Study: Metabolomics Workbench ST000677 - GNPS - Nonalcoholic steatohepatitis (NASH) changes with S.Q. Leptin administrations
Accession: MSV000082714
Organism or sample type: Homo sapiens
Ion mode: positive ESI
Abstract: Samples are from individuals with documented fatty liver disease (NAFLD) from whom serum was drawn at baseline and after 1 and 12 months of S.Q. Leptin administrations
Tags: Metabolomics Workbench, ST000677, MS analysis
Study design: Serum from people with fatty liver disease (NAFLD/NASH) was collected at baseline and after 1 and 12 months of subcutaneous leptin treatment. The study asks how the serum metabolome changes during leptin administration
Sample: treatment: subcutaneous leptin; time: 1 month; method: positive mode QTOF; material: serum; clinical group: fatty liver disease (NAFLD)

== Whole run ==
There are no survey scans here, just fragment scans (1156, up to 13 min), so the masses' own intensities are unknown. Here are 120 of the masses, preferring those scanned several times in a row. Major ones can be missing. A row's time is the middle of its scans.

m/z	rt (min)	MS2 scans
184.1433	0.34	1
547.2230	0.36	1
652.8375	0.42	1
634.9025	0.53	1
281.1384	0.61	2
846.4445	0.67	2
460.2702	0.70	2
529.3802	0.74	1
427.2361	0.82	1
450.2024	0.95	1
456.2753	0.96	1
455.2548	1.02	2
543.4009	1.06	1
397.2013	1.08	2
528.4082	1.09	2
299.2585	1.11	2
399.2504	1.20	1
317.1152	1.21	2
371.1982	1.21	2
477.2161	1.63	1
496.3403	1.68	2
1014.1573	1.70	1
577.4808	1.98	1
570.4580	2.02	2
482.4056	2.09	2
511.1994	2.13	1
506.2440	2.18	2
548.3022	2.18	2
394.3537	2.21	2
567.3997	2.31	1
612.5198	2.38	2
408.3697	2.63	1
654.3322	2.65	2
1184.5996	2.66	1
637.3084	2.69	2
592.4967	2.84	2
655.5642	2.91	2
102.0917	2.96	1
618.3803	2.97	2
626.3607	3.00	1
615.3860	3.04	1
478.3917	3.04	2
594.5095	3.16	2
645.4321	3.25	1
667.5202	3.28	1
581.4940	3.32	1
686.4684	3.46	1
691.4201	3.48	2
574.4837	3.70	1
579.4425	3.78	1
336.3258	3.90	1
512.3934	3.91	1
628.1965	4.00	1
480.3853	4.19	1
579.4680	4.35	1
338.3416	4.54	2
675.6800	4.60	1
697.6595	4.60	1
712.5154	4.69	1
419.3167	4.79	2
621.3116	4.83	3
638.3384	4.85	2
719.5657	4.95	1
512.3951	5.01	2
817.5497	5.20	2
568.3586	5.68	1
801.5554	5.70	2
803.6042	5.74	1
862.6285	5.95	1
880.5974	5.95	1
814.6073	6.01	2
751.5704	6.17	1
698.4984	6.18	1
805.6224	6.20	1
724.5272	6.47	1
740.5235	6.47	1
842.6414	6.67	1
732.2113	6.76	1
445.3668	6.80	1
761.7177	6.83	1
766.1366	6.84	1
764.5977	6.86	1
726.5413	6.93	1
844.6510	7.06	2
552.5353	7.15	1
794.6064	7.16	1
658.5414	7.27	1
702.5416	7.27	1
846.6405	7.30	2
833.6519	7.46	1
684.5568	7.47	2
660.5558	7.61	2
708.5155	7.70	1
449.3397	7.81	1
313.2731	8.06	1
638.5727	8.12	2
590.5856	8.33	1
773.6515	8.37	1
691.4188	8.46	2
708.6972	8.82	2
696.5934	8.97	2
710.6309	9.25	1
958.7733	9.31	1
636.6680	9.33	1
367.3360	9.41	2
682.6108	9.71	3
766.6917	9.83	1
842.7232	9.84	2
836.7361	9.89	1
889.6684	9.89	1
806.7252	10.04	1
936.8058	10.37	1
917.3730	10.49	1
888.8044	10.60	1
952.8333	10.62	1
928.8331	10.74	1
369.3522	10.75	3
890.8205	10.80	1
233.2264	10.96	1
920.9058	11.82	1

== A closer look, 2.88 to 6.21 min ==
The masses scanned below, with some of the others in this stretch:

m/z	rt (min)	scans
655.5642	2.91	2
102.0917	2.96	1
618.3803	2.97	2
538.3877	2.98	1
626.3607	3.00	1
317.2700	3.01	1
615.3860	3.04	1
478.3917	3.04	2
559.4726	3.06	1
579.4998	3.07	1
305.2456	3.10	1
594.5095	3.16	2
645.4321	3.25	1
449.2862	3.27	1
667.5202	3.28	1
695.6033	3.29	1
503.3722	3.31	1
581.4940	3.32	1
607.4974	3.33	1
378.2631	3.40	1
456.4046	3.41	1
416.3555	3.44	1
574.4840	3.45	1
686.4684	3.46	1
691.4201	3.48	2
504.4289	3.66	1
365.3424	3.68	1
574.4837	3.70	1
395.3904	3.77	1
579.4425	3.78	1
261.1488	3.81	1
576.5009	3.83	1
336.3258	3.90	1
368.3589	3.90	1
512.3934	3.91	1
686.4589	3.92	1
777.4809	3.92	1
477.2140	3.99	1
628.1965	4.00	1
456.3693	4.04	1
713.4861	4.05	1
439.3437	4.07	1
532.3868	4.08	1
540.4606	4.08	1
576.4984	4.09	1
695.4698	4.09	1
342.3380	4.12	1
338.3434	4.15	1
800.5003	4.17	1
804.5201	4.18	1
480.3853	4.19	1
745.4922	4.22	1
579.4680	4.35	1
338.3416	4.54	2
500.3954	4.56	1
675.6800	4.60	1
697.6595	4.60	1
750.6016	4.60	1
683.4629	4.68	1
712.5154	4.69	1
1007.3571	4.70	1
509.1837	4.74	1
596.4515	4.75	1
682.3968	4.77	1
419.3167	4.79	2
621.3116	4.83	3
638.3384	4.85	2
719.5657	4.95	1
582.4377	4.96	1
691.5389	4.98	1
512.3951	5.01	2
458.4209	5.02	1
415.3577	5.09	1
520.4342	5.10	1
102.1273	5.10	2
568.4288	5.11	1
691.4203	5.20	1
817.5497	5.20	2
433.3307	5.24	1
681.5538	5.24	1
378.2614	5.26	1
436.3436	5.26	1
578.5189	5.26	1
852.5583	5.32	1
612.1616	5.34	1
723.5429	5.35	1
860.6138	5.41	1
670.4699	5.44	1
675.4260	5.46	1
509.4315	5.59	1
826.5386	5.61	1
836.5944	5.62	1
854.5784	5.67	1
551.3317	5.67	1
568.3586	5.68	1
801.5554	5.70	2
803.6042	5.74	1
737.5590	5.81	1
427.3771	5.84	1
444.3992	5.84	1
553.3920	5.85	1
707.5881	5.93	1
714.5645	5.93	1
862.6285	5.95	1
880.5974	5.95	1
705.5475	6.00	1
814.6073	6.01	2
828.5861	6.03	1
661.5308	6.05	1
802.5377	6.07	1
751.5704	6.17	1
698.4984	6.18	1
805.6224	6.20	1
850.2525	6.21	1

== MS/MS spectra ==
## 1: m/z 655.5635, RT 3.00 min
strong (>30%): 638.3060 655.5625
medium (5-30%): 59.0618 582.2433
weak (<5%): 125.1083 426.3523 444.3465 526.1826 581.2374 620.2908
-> Composition C38H75N2O6+; not identified further. This ion alone may not settle the call.

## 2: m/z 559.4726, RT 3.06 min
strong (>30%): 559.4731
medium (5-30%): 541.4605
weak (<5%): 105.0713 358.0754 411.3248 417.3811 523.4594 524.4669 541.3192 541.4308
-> Tentative composition C36H63O4+.

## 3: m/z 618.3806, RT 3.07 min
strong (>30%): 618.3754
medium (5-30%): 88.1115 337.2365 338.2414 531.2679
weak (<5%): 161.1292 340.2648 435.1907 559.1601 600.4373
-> Small ions: 88.1115 C5H14N+. No confident formula. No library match.

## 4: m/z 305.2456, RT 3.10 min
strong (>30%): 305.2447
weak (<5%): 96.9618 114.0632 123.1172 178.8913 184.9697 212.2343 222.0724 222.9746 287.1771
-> Composition C18H34NaO2+; not identified further. This ion alone may not settle the call.

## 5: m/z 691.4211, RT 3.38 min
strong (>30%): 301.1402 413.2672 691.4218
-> Tentative composition C40H60NaO8+. A better scan would help confirm this. Estimated probability 0.88.
Assigned peaks: m/z 691.4218 precursor | m/z 301.1402 C16H22NaO4+

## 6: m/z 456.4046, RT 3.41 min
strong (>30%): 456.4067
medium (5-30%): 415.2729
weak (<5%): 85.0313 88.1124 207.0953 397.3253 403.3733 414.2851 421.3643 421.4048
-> Tentative composition C27H54NO4+.

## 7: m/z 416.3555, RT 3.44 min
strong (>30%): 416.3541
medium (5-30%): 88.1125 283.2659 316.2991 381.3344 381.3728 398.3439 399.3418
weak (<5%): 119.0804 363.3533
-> Mass differences fit H2O to 398.3439. Small ions: 88.1125 C5H14N+. No confident formula. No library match.

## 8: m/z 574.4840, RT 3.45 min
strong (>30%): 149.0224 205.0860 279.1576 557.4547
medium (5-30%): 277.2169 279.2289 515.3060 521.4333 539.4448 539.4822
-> Tentative composition C36H64NO4+. Estimated probability 0.65.
Assigned peaks: m/z 557.4547 C36H61O4+ | m/z 539.4448 C36H59O3+ | m/z 521.4333 C36H57O2+ | m/z 279.1576 C16H23O4+ | m/z 277.2169 C18H29O2+ | m/z 205.0860 C12H13O3+ | m/z 149.0224 C8H5O3+

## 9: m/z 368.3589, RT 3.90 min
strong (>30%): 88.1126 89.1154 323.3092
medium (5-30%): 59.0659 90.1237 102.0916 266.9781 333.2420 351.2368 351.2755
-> Small ions: 102.0916 C5H12NO+, 88.1126 C5H14N+. No confident formula. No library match.

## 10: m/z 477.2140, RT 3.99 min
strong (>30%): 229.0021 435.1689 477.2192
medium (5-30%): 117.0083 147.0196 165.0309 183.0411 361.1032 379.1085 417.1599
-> Tentative composition C22H39O7P2+. Estimated probability 0.74.
Assigned peaks: m/z 477.2192 precursor | m/z 435.1689 C19H33O7P2+ | m/z 417.1599 C19H31O6P2+ | m/z 379.1085 C15H25O7P2+ | m/z 229.0021 C5H11O6P2+ | m/z 165.0309 C5H10O4P+ | m/z 147.0196 C5H8O3P+

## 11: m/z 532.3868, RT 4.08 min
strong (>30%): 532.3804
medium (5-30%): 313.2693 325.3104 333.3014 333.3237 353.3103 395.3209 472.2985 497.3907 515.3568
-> No confident formula. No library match.

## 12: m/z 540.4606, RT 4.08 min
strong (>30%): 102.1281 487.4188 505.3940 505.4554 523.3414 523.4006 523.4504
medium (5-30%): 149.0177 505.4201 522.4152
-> Small ions: 102.1281 C6H16N+. No confident formula. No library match.

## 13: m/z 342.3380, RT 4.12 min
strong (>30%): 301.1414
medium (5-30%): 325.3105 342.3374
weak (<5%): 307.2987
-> Tentative composition C21H44NO2+. Much of the strong signal is not assigned to this ion.

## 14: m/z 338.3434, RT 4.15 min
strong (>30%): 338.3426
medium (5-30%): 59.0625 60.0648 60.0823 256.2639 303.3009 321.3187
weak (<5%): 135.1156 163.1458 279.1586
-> No confident formula. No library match.

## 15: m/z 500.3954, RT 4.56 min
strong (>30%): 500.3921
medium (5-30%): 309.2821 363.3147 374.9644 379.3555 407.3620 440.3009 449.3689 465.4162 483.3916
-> No confident formula. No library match.

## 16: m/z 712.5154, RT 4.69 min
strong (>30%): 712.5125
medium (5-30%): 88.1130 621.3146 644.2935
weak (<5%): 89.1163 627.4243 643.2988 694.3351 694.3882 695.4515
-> Small ions: 88.1130 C5H14N+. No confident formula. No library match.

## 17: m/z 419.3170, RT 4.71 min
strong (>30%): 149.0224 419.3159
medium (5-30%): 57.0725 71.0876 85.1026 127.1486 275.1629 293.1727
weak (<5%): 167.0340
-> [M+H]+ of C26H42O4; probably Diisononyl phthalate, CC(C)CCCCCCOC(=O)c1ccccc1C(=O)OCCCCCCC(C)C or a near isomer. Estimated probability 0.76. Class: Benzene and substituted derivatives.
Assigned peaks: m/z 419.3159 precursor | m/z 275.1629 C17H23O3+ | m/z 167.0340 C8H7O4+ | m/z 149.0224 C8H5O3+ | m/z 127.1486 C9H19+

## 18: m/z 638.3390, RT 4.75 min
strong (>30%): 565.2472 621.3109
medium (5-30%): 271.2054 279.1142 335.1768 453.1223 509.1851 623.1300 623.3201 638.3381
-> Tentative composition C33H54NO7P2+. Estimated probability 0.59.
Chance of each structure for C33H50O7P2 [M+NH4]+: CC(C)(C)c1ccc(OP2OCC3(CO2)COP(=O)(Oc2ccc(C(C)(C)C)cc2C(C)(C)C)OC3)c(C(C)(C)C)c1, p=0.39 | other, p=0.61
Assigned peaks: m/z 638.3381 precursor | m/z 621.3109 C33H51O7P2+ | m/z 565.2472 C29H43O7P2+ | m/z 509.1851 C25H35O7P2+ | m/z 453.1223 C21H27O7P2+ | m/z 335.1768 C19H28O3P+ | m/z 279.1142 C15H20O3P+ | m/z 271.2054 C19H27O+

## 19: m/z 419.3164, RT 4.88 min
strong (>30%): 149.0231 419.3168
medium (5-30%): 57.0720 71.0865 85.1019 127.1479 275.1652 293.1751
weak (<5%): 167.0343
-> [M+H]+ of C26H42O4; probably Diisononyl phthalate, CC(C)CCCCCCOC(=O)c1ccccc1C(=O)OCCCCCCC(C)C or a near isomer. Estimated probability 0.76. Class: Benzene and substituted derivatives.
Assigned peaks: m/z 419.3168 precursor | m/z 293.1751 C17H25O4+ | m/z 275.1652 C17H23O3+ | m/z 167.0343 C8H7O4+ | m/z 149.0231 C8H5O3+ | m/z 127.1479 C9H19+ | m/z 85.1019 C6H13+

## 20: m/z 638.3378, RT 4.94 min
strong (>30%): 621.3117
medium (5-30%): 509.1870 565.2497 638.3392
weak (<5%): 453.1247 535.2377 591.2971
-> Tentative composition C33H54NO7P2+. Estimated probability 0.59.
Chance of each structure for C33H50O7P2 [M+NH4]+: CC(C)(C)c1ccc(OP2OCC3(CO2)COP(=O)(Oc2ccc(C(C)(C)C)cc2C(C)(C)C)OC3)c(C(C)(C)C)c1, p=0.39 | other, p=0.61
Assigned peaks: m/z 638.3392 precursor | m/z 621.3117 C33H51O7P2+ | m/z 565.2497 C29H43O7P2+ | m/z 509.1870 C25H35O7P2+

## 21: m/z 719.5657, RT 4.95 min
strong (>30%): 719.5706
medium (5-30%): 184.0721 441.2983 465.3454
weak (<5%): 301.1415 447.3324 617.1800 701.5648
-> Ion C39H80N2O7P+, likely [M+H]+ of C39H79N2O7P; structure open. A better scan would help confirm this. Estimated probability 0.82.
Assigned peaks: m/z 719.5706 precursor | m/z 465.3454 C23H50N2O5P+ | m/z 441.2983 C21H46O7P+ | m/z 184.0721 C5H15NO4P+

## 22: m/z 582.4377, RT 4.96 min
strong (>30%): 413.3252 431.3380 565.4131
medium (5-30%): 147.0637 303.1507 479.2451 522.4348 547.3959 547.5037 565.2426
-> No confident formula. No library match.

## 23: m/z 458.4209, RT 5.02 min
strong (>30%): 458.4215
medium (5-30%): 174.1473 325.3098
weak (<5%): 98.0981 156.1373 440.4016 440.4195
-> Tentative composition C27H56NO4+. This spectrum alone may not be enough to confirm it. Estimated probability 0.58.
Assigned peaks: m/z 458.4215 precursor | m/z 325.3098 C21H41O2+ | m/z 156.1373 C9H18NO+

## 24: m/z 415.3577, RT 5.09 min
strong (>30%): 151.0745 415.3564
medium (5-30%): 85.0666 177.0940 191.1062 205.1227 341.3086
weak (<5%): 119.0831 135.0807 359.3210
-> Tentative composition C28H47O2+. A better scan would help confirm this. Estimated probability 0.87.
Chance of each structure for C28H46O2 [M+H]+: CC(C)=CCCC(C)CCCC(C)CCCC1(C)CCc2c(C)c(O)cc(C)c2O1, p=0.12 | CC(C)=CCCC(C)CCCC(C)CCCC1(C)CCc2cc(O)c(C)c(C)c2O1, p=0.12 | CC(=CCCC(C)CCCC1(C)CCc2c(C)c(O)cc(C)c2O1)CCCC(C)C, p=0.10 | CC(=CCCC1(C)CCc2cc(O)c(C)c(C)c2O1)CCCC(C)CCCC(C)C, p=0.10 | CC(=CCCC(C)CCCC1(C)CCc2cc(O)c(C)c(C)c2O1)CCCC(C)C, p=0.09 | other, p=0.47
Assigned peaks: m/z 415.3564 precursor | m/z 205.1227 C13H17O2+ | m/z 191.1062 C12H15O2+ | m/z 151.0745 C9H11O2+ | m/z 135.0807 C9H11O+

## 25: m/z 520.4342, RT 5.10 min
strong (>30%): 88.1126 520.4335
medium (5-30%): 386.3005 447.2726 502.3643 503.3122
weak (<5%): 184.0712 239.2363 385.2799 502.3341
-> Tentative composition C32H58NO4+. A better scan would help confirm this. Estimated probability 0.73.
Assigned peaks: m/z 520.4335 precursor | m/z 239.2363 C16H31O+ | m/z 88.1126 C5H14N+

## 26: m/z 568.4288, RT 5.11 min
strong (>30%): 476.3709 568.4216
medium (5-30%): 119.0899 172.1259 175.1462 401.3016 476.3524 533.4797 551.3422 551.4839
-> No confident formula. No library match.

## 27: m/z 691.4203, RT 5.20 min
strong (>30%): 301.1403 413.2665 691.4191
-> Tentative composition C40H60NaO8+. Estimated probability 0.50.
Assigned peaks: m/z 691.4191 precursor | m/z 301.1403 C16H22NaO4+

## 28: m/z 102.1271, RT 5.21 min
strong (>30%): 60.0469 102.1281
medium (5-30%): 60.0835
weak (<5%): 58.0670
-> Tentative composition C6H16N+.

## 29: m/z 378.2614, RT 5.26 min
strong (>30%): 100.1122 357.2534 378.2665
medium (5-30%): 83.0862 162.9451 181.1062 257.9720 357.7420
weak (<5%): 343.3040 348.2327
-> Small ions: 100.1122 C6H14N+, 83.0862 C6H11+. No confident formula. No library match.

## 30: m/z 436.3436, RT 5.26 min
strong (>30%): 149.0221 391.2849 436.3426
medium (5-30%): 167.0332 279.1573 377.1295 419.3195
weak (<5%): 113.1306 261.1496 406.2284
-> Tentatively Diisononyl phthalate, CC(C)CCCCCCOC(=O)c1ccccc1C(=O)OCCCCCCC(C)C or a related isomer (C26H42O4, [M+NH4]+). Estimated probability 0.67. Class: Benzene and substituted derivatives. A better scan would help confirm this.
Assigned peaks: m/z 436.3426 precursor | m/z 391.2849 C24H39O4+ | m/z 279.1573 C16H23O4+ | m/z 167.0332 C8H7O4+

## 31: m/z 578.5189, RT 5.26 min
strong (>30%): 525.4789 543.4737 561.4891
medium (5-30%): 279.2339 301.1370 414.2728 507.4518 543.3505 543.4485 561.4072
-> Ion C36H68NO4+, likely [M+NH4]+ of C36H64O4; structure open. Estimated probability 0.80. Class: Fatty Acyls.
Chance of each structure for C36H64O4 [M+NH4]+: CCCCCCC1C=CC(CCCCCCCC(=O)O)C(C=CCCCCCCCC(=O)O)C1CCCCCC, p=0.28 | CCCCCC1C=CC(CCCCCCCCC(=O)O)C(CC=CCCCCCCCC(=O)O)C1CCCCC, p=0.12 | CCCCCC=CCC1C(CCCCCC)C=CC(CCCCCCCC(=O)O)C1CCCCCCCC(=O)O, p=0.11 | CCCCCCCCC1C=CC(CCCCCC(=O)O)C(CC=CCCCCC(=O)O)C1CCCCCCCC, p=0.04 | CCCCCC=CC1C(CCCCC)C=CC(CCCCCCCCC(=O)O)C1CCCCCCCCC(=O)O, p=0.03 | other, p=0.42
Assigned peaks: m/z 561.4891 C36H65O4+ | m/z 543.4737 C36H63O3+

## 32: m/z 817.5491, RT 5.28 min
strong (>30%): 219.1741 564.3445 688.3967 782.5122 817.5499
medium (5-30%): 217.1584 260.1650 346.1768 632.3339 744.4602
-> Ion C48H73N4O7+, likely [M+NH4]+ of C48H69N3O7; structure open. Estimated probability 0.74. Class: Benzene and substituted derivatives.
Chance of each structure for C48H69N3O7 [M+NH4]+: CC(C)(C)c1cc(Cn2c(=O)n(Cc3cc(C(C)(C)C)c(O)c(C(C)(C)C)c3)c(=O)n(C(O)c3cc(C(C)(C)C)c(O)c(C(C)(C)C)c3)c2=O)cc(C(C)(C)C)c1O (in silico), p=0.12 | CC(C)(C)c1cc(Cn2c(=O)n(Cc3cc(C(C)(C)C)c(O)c(C(C)(C)C)c3)c(=O)n(Cc3cc(C(C)(C)C)c(O)c(C(C)(C)CO)c3)c2=O)cc(C(C)(C)C)c1O (in silico), p=0.04 | other, p=0.84
Assigned peaks: m/z 817.5499 precursor | m/z 782.5122 C48H68N3O6+ | m/z 744.4602 C44H62N3O7+ | m/z 688.3967 C40H54N3O7+ | m/z 632.3339 C36H46N3O7+ | m/z 564.3445 C33H46N3O5+ | m/z 346.1768 C18H24N3O4+ | m/z 260.1650 C16H22NO2+ | m/z 219.1741 C15H23O+ | m/z 217.1584 C15H21O+

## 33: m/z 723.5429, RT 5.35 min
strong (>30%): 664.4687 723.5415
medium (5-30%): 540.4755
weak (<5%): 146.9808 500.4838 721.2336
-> Tentatively the lipid SM 34:2;O2 (C39H77N2O6P, [M+Na]+). Estimated probability 0.55.
Assigned peaks: m/z 723.5415 precursor | m/z 664.4687 C36H68NNaO6P+

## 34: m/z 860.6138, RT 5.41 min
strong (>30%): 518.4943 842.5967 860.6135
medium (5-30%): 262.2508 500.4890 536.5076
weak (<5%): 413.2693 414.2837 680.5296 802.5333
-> Tentatively the lipid Hex2Cer 34:2;O2 (C46H85NO13, [M+H]+). Estimated probability 0.81.
Assigned peaks: m/z 860.6135 precursor | m/z 842.5967 C46H84NO12+ | m/z 802.5333 C42H76NO13+ | m/z 680.5296 C36H74NO10+ | m/z 518.4943 C34H64NO2+

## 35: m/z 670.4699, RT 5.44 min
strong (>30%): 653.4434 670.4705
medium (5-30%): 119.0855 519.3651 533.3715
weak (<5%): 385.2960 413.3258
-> Ion C40H64NO7+, likely [M+NH4]+ of C40H60O7; structure open. Estimated probability 0.79.
Assigned peaks: m/z 670.4705 precursor | m/z 653.4434 C40H61O7+ | m/z 519.3651 C31H51O6+ | m/z 119.0855 C9H11+

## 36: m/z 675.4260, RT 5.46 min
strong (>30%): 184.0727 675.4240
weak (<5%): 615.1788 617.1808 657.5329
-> Comes out with scan 35, and the two masses fit one molecule, C40H60O7, as [M+NH4]+ there and [M+Na]+ here. From this scan alone: Candidate ion formulas, none certain: C42H59O7+ 0.08. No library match.

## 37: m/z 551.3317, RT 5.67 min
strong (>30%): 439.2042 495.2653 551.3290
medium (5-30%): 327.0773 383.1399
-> [M+H]+ of C34H47O4P; best candidate, uncertain: bis(2,4-ditert-butylphenyl) phenyl phosphate, CC(C)(C)c1ccc(OP(=O)(Oc2ccccc2)Oc2ccc(C(C)(C)C)cc2C(C)(C)C)c(C(C)(C)C)c1. Estimated probability 0.55. Class: Organic phosphoric acids and derivatives.
Chance of each structure for C34H47O4P [M+H]+: bis(2,4-ditert-butylphenyl) phenyl phosphate, CC(C)(C)c1ccc(OP(=O)(Oc2ccccc2)Oc2ccc(C(C)(C)C)cc2C(C)(C)C)c(C(C)(C)C)c1, p=0.55 | other, p=0.45
Assigned peaks: m/z 551.3290 precursor | m/z 495.2653 C30H40O4P+ | m/z 439.2042 C26H32O4P+ | m/z 383.1399 C22H24O4P+ | m/z 327.0773 C18H16O4P+

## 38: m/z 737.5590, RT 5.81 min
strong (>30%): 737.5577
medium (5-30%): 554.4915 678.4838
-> Ion C40H79N2NaO6P+, likely [M+Na]+ of C40H79N2O6P; structure open. Estimated probability 0.98.
Assigned peaks: m/z 737.5577 precursor | m/z 678.4838 C37H70NNaO6P+

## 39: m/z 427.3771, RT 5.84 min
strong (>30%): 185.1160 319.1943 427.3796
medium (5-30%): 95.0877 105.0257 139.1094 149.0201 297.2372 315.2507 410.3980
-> Composition C26H51O4+; not identified further. A better scan would help confirm this.

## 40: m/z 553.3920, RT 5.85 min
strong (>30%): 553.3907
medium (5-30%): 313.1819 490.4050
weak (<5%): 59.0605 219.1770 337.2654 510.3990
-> Small ions: 59.0605 C2H7N2+. Candidate ion formulas, none certain: C34H54N2O2P+ 0.77. The first would be C34H53N2O2P as [M+H]+. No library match.

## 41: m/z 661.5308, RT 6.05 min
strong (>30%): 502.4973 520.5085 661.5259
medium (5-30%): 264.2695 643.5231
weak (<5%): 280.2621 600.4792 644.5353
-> Likely the lipid PE-Cer 34:1;O2 (C36H73N2O6P, [M+H]+). Estimated probability 0.73.
Assigned peaks: m/z 661.5259 precursor | m/z 520.5085 C34H66NO2+ | m/z 502.4973 C34H64NO+ | m/z 280.2621 C18H34NO+ | m/z 264.2695 C18H34N+

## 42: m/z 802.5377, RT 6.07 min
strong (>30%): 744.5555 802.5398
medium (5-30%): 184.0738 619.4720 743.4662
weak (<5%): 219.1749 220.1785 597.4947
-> Tentative composition C46H77NO8P+.

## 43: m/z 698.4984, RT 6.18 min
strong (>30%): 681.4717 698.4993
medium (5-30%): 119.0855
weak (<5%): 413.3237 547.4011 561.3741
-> Tentative composition C42H68NO7+. Estimated probability 0.58.
Chance of each structure for C42H64O7 [M+NH4]+: CCCCCCCCCCCCCCCCCC(=O)OCC(O)C1OC(c2ccc(C)c(C)c2)OC2COC(c3ccc(C)c(C)c3)OC21, p=0.14 | other, p=0.86
Assigned peaks: m/z 698.4993 precursor | m/z 681.4717 C42H65O7+ | m/z 547.4011 C33H55O6+ | m/z 119.0855 C9H11+

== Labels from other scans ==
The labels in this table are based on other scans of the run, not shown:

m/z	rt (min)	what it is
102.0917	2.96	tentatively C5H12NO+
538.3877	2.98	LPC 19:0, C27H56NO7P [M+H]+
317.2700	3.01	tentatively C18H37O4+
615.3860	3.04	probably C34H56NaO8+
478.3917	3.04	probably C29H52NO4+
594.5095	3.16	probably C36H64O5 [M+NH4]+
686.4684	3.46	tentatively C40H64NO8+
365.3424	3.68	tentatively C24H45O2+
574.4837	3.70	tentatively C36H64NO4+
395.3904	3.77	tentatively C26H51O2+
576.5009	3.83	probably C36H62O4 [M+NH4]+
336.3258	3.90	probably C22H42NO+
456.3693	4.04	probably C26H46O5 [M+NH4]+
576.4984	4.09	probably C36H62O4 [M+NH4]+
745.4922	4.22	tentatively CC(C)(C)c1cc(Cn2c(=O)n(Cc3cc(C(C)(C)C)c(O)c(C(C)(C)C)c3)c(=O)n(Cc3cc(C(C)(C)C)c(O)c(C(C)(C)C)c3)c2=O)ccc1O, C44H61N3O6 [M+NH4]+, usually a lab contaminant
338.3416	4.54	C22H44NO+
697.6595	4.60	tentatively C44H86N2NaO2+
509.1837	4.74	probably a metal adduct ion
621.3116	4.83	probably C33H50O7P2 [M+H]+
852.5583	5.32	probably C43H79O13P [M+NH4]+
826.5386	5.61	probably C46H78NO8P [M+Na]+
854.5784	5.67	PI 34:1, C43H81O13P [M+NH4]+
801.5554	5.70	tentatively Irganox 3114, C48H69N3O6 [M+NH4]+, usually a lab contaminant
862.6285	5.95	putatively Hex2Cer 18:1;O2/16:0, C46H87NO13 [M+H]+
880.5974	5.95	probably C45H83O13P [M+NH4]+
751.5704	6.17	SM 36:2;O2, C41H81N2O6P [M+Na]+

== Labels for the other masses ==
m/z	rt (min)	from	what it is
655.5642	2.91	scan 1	probably C38H75N2O6+
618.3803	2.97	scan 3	no label
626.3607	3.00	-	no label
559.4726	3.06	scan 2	tentatively C36H63O4+
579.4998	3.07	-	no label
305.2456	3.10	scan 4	probably C18H34NaO2+
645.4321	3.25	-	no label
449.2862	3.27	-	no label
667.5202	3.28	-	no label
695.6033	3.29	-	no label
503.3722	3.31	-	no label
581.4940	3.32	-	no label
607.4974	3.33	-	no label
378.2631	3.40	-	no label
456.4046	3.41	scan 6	tentatively C27H54NO4+
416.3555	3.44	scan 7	no label
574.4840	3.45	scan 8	tentatively C36H64NO4+
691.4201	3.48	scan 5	tentatively C40H60NaO8+
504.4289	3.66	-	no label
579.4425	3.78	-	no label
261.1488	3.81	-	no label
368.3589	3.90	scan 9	no label
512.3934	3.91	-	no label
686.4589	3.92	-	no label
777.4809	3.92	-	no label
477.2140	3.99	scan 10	tentatively C22H39O7P2+
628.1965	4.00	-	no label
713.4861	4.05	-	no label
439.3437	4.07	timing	probably [M+H]+ of the molecule that gives 456.3693 (C26H46O5)
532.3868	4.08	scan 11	no label
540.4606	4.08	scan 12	no label
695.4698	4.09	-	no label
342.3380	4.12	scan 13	tentatively C21H44NO2+ (the spectrum may be mixed)
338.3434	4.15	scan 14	no label
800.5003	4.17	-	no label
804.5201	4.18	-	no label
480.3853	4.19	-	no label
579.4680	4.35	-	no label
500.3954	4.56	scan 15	no label
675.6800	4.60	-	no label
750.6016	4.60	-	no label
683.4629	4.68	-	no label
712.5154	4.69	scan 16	no label
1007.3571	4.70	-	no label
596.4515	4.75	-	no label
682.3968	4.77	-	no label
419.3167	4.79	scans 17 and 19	likely Diisononyl phthalate or an isomer, C26H42O4 [M+H]+, usually a lab contaminant
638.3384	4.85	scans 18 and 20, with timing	probably [M+NH4]+ of the molecule that gives 621.3116 (C33H50O7P2)
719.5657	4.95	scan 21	probably C39H79N2O7P [M+H]+
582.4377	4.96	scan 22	no label
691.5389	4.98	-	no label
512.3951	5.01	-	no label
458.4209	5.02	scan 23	tentatively C27H56NO4+
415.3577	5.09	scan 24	tentatively C28H47O2+
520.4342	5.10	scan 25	tentatively C32H58NO4+
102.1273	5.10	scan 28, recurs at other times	tentatively C6H16N+ (perhaps background, or a peak's tail)
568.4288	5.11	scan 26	no label
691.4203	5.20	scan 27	tentatively C40H60NaO8+
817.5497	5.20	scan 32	probably C48H69N3O7 [M+NH4]+
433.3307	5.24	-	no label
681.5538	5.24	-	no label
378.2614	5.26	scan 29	no label
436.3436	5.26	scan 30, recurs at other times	tentatively Diisononyl phthalate or an isomer, C26H42O4 [M+NH4]+, usually a lab contaminant (perhaps background, or a peak's tail)
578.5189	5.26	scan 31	probably C36H64O4 [M+NH4]+
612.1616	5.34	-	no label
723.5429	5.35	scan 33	tentatively SM 34:2;O2, C39H77N2O6P [M+Na]+
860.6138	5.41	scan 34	tentatively Hex2Cer 34:2;O2, C46H85NO13 [M+H]+
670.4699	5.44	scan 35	probably C40H60O7 [M+NH4]+
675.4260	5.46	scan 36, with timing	probably [M+Na]+ of the molecule that gives 670.4699 (C40H60O7)
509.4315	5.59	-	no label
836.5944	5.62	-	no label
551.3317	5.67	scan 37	tentatively bis(2,4-ditert-butylphenyl) phenyl phosphate, C34H47O4P [M+H]+, usually a lab contaminant
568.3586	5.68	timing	probably [M+NH4]+ of the molecule that gives 551.3317 (tentatively bis(2,4-ditert-butylphenyl) phenyl phosphate), usually a lab contaminant
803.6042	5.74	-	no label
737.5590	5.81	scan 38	probably C40H79N2O6P [M+Na]+
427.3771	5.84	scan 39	probably C26H51O4+
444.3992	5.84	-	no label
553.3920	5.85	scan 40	no label
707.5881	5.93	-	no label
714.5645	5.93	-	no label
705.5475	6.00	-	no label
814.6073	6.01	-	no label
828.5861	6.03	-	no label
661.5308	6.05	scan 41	likely PE-Cer 34:1;O2, C36H73N2O6P [M+H]+
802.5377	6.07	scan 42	tentatively C46H77NO8P+
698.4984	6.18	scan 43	tentatively C42H68NO7+
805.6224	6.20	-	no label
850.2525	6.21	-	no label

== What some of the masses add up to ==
- At 4.04 min, 2 masses probably come from one molecule, C26H46O5: 456.3693 [M+NH4]+ and 439.3437 [M+H]+.
- At 4.83 min, 2 masses probably come from one molecule, C33H50O7P2: 621.3116 [M+H]+ and 638.3384 [M+NH4]+.
- At 5.44 min, 2 masses probably come from one molecule, C40H60O7: 670.4699 [M+NH4]+ and 675.4260 [M+Na]+.
- At 5.67 min, 2 masses probably come from one molecule, tentatively bis(2,4-ditert-butylphenyl) phenyl phosphate (C34H47O4P), usually a lab contaminant: 551.3317 [M+H]+ and 568.3586 [M+NH4]+.